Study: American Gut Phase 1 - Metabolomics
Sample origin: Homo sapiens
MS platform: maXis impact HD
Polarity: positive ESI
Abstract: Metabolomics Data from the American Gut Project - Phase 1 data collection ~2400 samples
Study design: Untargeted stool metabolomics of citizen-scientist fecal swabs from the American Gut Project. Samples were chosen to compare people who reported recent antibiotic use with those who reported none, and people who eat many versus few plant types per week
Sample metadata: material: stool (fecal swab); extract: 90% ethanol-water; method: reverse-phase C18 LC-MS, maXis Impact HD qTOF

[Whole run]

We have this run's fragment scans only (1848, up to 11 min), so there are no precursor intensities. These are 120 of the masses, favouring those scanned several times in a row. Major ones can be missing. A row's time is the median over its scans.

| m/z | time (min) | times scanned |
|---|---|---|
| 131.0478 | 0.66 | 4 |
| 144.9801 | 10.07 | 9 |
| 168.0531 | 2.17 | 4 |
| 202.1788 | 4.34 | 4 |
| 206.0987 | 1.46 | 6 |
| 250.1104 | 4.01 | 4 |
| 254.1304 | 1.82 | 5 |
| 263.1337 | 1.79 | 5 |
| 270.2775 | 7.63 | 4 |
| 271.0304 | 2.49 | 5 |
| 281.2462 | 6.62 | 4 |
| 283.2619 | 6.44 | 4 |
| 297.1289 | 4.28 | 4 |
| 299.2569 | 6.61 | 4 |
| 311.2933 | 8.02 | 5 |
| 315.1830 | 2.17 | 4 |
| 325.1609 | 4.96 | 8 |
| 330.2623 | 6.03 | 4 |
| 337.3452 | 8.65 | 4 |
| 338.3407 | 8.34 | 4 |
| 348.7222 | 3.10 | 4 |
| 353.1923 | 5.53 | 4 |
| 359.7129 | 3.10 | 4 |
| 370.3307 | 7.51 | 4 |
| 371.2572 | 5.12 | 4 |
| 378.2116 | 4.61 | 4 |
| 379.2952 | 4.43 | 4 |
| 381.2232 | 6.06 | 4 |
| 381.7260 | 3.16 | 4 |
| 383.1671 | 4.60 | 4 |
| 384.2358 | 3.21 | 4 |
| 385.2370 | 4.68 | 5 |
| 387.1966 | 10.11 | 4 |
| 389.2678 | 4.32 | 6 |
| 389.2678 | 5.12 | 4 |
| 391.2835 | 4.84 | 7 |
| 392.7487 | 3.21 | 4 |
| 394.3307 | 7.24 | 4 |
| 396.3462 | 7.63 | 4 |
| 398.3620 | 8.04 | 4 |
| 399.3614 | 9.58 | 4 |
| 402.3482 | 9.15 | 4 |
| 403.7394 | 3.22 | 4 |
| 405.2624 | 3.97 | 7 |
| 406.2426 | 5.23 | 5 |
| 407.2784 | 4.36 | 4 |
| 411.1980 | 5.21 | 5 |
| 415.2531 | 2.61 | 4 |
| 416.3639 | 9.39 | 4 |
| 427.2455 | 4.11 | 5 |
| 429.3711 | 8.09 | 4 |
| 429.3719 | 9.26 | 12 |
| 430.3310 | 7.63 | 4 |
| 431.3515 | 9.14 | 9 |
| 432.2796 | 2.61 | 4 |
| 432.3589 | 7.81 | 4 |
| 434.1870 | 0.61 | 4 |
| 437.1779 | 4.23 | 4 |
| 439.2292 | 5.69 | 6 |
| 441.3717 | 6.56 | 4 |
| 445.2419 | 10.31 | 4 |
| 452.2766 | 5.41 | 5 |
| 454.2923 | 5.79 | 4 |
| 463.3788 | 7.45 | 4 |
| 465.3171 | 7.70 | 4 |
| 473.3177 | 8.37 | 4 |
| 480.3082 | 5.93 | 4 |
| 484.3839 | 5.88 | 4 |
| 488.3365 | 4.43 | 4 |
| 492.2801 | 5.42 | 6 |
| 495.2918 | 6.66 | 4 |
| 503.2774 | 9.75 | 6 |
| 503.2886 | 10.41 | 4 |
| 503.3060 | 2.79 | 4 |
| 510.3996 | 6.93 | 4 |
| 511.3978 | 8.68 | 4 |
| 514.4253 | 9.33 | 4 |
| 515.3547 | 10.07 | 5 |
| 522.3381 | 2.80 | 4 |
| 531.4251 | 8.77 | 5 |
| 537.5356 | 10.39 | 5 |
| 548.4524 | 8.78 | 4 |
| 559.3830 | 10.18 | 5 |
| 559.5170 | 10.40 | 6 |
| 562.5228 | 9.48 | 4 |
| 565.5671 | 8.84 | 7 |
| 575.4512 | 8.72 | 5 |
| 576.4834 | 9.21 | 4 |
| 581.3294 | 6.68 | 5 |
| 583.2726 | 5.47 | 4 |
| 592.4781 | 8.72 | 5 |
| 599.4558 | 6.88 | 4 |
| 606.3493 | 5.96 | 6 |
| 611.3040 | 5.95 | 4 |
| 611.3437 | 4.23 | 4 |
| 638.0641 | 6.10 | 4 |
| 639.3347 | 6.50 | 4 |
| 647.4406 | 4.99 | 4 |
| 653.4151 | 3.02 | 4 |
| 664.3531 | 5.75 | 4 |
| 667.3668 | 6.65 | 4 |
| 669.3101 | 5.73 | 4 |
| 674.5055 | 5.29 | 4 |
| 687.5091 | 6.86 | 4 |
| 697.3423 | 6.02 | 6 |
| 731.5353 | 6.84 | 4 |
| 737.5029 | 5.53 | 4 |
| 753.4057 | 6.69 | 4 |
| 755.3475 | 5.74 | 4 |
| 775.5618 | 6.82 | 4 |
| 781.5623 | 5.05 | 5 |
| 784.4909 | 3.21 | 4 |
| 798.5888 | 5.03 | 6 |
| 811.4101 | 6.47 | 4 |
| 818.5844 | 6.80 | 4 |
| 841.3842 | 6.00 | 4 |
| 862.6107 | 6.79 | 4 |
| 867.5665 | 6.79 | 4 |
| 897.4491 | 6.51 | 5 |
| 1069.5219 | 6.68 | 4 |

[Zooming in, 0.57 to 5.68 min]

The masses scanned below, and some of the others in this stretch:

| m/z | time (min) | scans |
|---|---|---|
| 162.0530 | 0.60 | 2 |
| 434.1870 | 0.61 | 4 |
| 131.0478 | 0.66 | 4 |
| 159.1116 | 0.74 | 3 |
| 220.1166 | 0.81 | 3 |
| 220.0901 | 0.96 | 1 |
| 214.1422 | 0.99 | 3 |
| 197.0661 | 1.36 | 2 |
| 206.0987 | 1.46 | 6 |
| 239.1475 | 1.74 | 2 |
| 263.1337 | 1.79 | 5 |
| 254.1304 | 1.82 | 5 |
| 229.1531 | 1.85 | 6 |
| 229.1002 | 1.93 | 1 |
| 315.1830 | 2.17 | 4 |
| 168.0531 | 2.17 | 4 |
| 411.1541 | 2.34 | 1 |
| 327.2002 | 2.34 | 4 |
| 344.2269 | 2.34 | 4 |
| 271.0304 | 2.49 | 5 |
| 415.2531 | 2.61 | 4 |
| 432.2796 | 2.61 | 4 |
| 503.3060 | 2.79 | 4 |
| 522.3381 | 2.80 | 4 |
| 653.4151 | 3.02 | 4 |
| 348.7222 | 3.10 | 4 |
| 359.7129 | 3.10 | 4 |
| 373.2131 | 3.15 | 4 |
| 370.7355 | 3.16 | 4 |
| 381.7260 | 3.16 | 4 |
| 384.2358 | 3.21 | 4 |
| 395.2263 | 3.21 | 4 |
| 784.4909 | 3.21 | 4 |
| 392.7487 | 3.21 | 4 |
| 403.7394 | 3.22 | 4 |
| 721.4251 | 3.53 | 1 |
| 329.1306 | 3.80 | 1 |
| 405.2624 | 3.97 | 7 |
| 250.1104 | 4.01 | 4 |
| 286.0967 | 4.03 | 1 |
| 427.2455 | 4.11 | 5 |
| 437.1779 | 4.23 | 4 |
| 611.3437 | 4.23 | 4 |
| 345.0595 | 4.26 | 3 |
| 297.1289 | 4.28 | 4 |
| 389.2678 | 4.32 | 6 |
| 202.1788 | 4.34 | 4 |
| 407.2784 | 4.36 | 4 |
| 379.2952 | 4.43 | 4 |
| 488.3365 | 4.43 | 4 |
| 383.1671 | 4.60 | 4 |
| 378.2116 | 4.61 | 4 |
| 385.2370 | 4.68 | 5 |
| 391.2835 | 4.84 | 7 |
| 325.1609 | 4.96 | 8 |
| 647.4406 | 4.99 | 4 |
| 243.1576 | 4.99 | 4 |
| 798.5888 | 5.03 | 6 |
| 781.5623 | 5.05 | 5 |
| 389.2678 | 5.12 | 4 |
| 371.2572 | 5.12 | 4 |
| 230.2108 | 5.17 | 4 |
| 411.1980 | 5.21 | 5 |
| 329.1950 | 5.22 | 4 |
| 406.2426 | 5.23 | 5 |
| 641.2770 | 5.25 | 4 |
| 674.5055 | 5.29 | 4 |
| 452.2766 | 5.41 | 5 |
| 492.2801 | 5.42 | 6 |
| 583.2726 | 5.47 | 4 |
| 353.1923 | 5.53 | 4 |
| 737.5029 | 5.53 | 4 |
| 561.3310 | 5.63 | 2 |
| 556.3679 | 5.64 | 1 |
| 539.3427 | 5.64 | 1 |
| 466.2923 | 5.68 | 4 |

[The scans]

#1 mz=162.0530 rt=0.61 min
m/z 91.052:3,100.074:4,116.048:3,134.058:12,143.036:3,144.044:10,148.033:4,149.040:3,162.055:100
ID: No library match. Formula: undetermined. Precursor loses CO to 134.058, CH2O2 to 116.048. Low-mass fragments fit 116.048 C8H6N+.

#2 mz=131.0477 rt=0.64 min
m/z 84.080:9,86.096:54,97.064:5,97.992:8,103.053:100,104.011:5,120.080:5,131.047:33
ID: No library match. Formula: undetermined. Precursor loses CO to 103.053. Low-mass fragments fit 103.053 C8H7+, 84.080 C5H10N+.

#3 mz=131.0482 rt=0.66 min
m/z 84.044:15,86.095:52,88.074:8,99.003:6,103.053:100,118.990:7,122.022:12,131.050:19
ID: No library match. Formula: undetermined. Precursor loses CO to 103.053. Low-mass fragments fit 103.053 C8H7+.

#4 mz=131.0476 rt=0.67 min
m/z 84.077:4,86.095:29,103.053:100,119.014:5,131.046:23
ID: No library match. Formula: undetermined. Precursor loses CO to 103.053. Low-mass fragments fit 103.053 C8H7+.

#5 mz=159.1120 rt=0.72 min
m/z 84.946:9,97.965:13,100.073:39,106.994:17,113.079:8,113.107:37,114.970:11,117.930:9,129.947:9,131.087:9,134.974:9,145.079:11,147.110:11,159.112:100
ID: Ion formula C7H15N2O2+; adduct and structure open. This scan alone may not settle the call.

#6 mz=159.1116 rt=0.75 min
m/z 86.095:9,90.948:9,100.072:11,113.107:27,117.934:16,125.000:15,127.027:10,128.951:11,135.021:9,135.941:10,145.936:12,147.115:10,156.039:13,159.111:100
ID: Ion formula C7H15N2O2+; adduct and structure open. This scan alone may not settle the call.

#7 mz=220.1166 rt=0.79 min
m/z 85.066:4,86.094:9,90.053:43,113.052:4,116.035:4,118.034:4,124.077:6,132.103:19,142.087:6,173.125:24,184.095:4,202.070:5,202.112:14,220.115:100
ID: C9H18NO5+; most likely C9H17NO5 as [M+H]+. No structure assigned.

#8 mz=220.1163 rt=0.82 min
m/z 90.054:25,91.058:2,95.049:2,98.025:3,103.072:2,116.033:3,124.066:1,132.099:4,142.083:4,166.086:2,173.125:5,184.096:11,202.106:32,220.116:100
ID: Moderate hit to pantothenic acid, CC(C)(CO)C(O)C(=O)NCCC(=O)O; C9H17NO5 as [M+H]+. The formula is firmer than the structure.
Peaks: m/z 220.116 C9H18NO5+ precursor; m/z 202.106 C9H16NO4+ (loss of H2O); m/z 184.096 C9H14NO3+ (loss of 2 H2O); m/z 166.086 C9H12NO2+ (loss of 3 H2O); m/z 116.033 C4H6NO3+; m/z 95.049 C6H7O+; m/z 90.054 C3H8NO2+

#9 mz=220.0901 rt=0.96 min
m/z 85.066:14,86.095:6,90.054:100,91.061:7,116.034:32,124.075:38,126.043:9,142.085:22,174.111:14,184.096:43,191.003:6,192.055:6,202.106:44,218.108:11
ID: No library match. Formula: undetermined. Low-mass fragments fit 90.054 C3H8NO2+.

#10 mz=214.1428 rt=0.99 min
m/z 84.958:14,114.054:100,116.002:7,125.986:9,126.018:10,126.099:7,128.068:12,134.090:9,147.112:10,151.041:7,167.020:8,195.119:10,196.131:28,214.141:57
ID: Ion formula C11H20NO3+; adduct and structure open. (p = 0.95).
Peaks: m/z 214.141 C11H20NO3+ precursor; m/z 196.131 C11H18NO2+ (loss of H2O); m/z 114.054 C5H8NO2+

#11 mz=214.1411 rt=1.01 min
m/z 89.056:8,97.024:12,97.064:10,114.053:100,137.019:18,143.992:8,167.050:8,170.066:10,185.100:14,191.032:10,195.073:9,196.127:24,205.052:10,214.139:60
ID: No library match. Formula: undetermined.

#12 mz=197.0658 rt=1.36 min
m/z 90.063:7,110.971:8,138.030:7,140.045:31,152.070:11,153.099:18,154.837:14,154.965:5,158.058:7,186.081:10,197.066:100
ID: Ion formula C7H9N4O3+; adduct and structure open. This scan alone may not settle the call.

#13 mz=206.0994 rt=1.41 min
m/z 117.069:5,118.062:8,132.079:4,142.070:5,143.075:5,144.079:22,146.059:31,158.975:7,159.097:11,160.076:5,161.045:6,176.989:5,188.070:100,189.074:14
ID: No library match. Formula: undetermined. Low-mass fragments fit 144.079 C10H10N+, 117.069 C9H9+.

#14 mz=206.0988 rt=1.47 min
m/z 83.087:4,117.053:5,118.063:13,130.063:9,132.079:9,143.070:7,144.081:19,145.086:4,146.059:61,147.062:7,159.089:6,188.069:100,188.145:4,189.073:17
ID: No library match. Formula: undetermined.

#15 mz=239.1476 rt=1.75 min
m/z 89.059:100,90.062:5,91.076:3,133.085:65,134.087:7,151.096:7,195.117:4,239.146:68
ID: Likely pentaethylene glycol, OCCOCCOCCOCCOCCO (C10H22O6, [M+H]+). (p = 0.86). Likely class: Organooxygen compounds. This scan alone may not settle the call.
Peaks: m/z 239.146 C10H23O6+ precursor; m/z 133.085 C6H13O3+; m/z 89.059 C4H9O2+
Structure candidates for C10H22O6 [M+H]+, most likely first: pentaethylene glycol, OCCOCCOCCOCCOCCO 0.86; none of these 0.14

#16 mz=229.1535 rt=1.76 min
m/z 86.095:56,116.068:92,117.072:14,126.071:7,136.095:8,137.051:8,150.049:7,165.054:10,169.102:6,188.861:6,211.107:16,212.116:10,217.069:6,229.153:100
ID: Ion formula C11H21N2O3+; adduct and structure open. This scan alone may not settle the call.

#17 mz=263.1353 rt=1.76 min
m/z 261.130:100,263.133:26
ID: Best ion formula, uncertain: C12H20N2NaO3+. This ion alone may not settle the call.

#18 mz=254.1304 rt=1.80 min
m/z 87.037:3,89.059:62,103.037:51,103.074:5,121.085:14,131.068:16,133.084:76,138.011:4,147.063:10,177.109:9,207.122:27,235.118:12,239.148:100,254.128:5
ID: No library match. Formula: undetermined.

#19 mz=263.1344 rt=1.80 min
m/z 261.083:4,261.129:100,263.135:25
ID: Best ion formula, uncertain: C12H20N2NaO3+. This ion alone may not settle the call.

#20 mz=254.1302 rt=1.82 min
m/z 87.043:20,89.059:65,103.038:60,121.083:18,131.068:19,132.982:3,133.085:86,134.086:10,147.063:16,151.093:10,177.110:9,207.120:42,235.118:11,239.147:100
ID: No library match. Formula: undetermined.

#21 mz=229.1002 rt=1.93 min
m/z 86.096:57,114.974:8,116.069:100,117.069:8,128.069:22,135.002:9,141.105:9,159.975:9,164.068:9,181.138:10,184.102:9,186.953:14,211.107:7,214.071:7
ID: Best ion formula, uncertain: C10H17N2O2S+. This spectrum alone may not be enough to confirm it. (p = 0.66).
Peaks: m/z 128.069 C6H10NO2+; m/z 117.069 C9H9+; m/z 116.069 C5H10NO2+; m/z 86.096 C5H12N+
Structure candidates for C10H16N2O2S [M+H]+, most likely first: cyclo(methionylpropyl), CSCCC1NC(=O)C2CCCN2C1=O 0.21; none of these 0.79

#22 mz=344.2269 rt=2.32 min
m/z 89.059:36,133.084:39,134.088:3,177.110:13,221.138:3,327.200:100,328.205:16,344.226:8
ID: Best structure, with high confidence: heptaethylene glycol, OCCOCCOCCOCCOCCOCCOCCO (C14H30O8, [M+NH4]+). (p = 0.97).
Peaks: m/z 344.226 C14H34NO8+ precursor; m/z 327.200 C14H31O8+ (loss of NH3); m/z 177.110 C8H17O4+; m/z 133.084 C6H13O3+; m/z 89.059 C4H9O2+
Structure candidates for C14H30O8 [M+NH4]+, most likely first: heptaethylene glycol, OCCOCCOCCOCCOCCOCCOCCO 0.97; none of these 0.03

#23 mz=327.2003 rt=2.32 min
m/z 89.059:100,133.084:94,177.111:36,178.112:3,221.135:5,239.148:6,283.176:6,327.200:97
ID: Elutes with scan 22, and together they fit one molecule, C14H30O8, as [M+NH4]+ there and [M+H]+ here. Best structure, with high confidence: heptaethylene glycol, OCCOCCOCCOCCOCCOCCOCCO (C14H30O8, [M+H]+). (p = 0.96).
Peaks: m/z 327.200 C14H31O8+ precursor; m/z 221.135 C10H21O5+; m/z 177.111 C8H17O4+; m/z 133.084 C6H13O3+; m/z 89.059 C4H9O2+
Structure candidates for C14H30O8 [M+H]+, most likely first: heptaethylene glycol, OCCOCCOCCOCCOCCOCCOCCO 0.96; none of these 0.04

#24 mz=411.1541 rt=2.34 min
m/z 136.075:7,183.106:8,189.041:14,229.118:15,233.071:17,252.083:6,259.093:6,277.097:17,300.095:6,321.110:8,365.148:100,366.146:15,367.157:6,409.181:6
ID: C22H23N2O6+; most likely C22H22N2O6 as [M+H]+. No structure assigned. (p = 0.78).
Peaks: m/z 365.148 C21H21N2O4+ (loss of CH2O2); m/z 321.110 C20H17O4+ (loss of C2H6N2O2); m/z 259.093 C15H15O4+; m/z 189.041 C10H7NO3+•; m/z 136.075 C8H10NO+
Structure candidates for C22H22N2O6 [M+H]+, most likely first: COc1cccc(C2NC(C)(C(=O)O)C3C(=O)N(Cc4ccccc4)C(=O)C23)c1O 0.20; COc1cccc(C2NC(Cc3ccccc3)(C(=O)O)C3C(=O)N(C)C(=O)C23)c1O 0.19; CCC1(C(=O)O)NC(c2cccc(OC)c2O)C2C(=O)N(c3ccccc3)C(=O)C21 0.13; none of these 0.48

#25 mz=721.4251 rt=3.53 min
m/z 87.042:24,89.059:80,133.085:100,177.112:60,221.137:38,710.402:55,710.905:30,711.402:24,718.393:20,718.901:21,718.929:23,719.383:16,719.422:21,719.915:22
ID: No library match. Formula: undetermined. Low-mass fragments fit 89.059 C4H9O2+, 87.042 C4H7O2+. Commonly read as 89.059 (polyethylene glycol unit), though other structures fit.

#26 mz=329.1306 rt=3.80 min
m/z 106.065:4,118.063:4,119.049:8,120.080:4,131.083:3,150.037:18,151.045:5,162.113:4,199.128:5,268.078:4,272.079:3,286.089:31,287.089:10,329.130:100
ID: Best ion formula, uncertain: C18H21N2O2S+.

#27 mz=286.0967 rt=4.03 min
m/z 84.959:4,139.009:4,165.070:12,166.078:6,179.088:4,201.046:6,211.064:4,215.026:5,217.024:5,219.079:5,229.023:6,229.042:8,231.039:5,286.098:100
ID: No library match. Formula: undetermined. Precursor loses C2H5NO2 to 211.064.

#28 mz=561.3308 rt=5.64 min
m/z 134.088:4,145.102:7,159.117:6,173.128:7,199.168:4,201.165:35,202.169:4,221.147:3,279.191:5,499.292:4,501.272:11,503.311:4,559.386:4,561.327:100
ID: Best ion formula, uncertain: C34H45N2O5+.

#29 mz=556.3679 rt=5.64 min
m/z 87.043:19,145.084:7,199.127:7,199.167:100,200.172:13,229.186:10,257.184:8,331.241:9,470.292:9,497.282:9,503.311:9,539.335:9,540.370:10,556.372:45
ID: Best ion formula, uncertain: C26H54NO11+. (p = 0.55).
Peaks: m/z 539.335 C26H51O11+ (loss of NH3); m/z 470.292 C21H44NO10+ (loss of C5H10O); m/z 199.167 C12H23O2+; m/z 145.084 C7H13O3+; m/z 87.043 C4H7O2+

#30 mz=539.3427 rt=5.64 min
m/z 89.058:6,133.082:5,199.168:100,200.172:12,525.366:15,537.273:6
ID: Best ion formula, uncertain: C26H51O11+. This ion alone may not settle the call. (p = 0.85).
Peaks: m/z 199.168 C12H23O2+; m/z 89.058 C4H9O2+

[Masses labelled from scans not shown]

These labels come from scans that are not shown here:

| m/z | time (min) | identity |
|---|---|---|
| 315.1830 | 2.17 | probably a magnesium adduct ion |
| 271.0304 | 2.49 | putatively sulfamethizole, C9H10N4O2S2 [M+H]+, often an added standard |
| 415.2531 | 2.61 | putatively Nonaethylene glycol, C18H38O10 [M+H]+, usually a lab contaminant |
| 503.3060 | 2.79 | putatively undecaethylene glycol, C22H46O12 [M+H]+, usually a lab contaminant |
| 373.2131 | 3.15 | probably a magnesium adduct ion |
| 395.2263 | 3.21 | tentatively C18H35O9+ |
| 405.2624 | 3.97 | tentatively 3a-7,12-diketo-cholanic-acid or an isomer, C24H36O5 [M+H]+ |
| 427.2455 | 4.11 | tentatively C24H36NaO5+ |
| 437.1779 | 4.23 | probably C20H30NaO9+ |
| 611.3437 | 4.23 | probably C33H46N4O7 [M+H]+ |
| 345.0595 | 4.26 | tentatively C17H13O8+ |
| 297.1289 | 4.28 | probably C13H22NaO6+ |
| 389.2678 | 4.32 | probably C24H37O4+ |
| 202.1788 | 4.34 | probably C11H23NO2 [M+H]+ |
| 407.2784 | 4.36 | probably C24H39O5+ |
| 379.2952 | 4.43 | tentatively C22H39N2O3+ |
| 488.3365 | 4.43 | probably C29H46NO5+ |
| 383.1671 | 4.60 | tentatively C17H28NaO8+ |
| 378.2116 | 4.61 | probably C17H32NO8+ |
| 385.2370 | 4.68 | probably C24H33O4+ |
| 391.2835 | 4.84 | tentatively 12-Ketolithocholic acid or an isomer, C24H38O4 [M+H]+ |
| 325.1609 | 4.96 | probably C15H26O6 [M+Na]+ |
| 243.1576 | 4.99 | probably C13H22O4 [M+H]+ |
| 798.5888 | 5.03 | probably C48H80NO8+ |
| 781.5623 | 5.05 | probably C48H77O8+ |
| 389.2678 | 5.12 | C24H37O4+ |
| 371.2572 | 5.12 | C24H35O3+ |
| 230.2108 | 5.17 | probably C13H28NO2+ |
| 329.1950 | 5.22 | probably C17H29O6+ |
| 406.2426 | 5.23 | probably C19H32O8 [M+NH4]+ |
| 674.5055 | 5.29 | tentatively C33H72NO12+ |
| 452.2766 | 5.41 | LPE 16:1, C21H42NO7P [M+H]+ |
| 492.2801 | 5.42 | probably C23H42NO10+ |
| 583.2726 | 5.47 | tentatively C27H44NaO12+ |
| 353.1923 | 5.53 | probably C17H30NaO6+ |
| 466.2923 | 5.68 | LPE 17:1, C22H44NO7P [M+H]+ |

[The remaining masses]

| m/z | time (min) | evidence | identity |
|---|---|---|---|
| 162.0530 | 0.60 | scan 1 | no label |
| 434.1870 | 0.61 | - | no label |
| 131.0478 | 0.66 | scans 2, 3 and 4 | no label |
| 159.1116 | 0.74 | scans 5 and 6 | probably C7H15N2O2+ |
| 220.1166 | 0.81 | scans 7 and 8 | tentatively pantothenic acid or an isomer, C9H17NO5 [M+H]+ |
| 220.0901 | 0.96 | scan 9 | no label |
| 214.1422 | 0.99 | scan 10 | C11H20NO3+ |
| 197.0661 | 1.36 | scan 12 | probably C7H9N4O3+ |
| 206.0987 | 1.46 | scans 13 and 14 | no label |
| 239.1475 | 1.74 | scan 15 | likely pentaethylene glycol, C10H22O6 [M+H]+, usually a lab contaminant |
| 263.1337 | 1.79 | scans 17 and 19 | tentatively C12H20N2NaO3+ |
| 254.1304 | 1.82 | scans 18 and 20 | no label |
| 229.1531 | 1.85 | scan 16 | probably C11H21N2O3+ |
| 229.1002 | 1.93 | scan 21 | tentatively C10H17N2O2S+ |
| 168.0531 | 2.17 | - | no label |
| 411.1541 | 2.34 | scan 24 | probably C22H22N2O6 [M+H]+ |
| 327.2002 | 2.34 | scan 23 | heptaethylene glycol, C14H30O8 [M+H]+, usually a lab contaminant |
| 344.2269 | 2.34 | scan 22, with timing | probably [M+NH4]+ of the molecule that gives 327.2002 (heptaethylene glycol), usually a lab contaminant |
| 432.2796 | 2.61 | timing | probably [M+NH4]+ of the molecule that gives 415.2531 (putatively Nonaethylene glycol), usually a lab contaminant |
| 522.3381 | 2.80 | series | probably an ethoxylated polymer, in a series with steps of C2H4O |
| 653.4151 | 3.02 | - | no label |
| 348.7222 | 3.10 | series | probably an ethoxylated polymer, in a series with steps of C2H4O |
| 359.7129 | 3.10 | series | probably an ethoxylated polymer, in a series with steps of C2H4O |
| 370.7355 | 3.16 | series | probably an ethoxylated polymer, in a series with steps of C2H4O |
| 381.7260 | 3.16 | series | probably an ethoxylated polymer, in a series with steps of C2H4O |
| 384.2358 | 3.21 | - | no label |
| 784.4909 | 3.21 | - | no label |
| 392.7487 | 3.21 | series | probably an ethoxylated polymer, in a series with steps of C2H4O |
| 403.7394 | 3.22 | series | probably an ethoxylated polymer, in a series with steps of C2H4O |
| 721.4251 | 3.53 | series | probably an ethoxylated polymer, in a series with steps of C2H4O |
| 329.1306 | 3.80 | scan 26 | tentatively C18H21N2O2S+ |
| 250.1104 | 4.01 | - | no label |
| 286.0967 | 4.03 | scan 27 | no label |
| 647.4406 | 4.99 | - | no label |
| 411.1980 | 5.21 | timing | probably [M+Na]+ of the molecule that gives 406.2426 (C19H32O8) |
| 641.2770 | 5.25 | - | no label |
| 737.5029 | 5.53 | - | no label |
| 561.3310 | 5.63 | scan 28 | tentatively C34H45N2O5+ |
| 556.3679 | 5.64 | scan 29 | tentatively C26H54NO11+ |
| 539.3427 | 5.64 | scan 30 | tentatively C26H51O11+ |

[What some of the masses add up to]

- At 2.34 min, 2 masses probably come from one molecule, heptaethylene glycol (C14H30O8), usually a lab contaminant: 327.2002 [M+H]+ and 344.2269 [M+NH4]+.
- At 2.61 min, 2 masses probably come from one molecule, putatively Nonaethylene glycol (C18H38O10), usually a lab contaminant: 415.2531 [M+H]+ and 432.2796 [M+NH4]+.
- At 5.23 min, 2 masses probably come from one molecule, C19H32O8: 406.2426 [M+NH4]+ and 411.1980 [M+Na]+.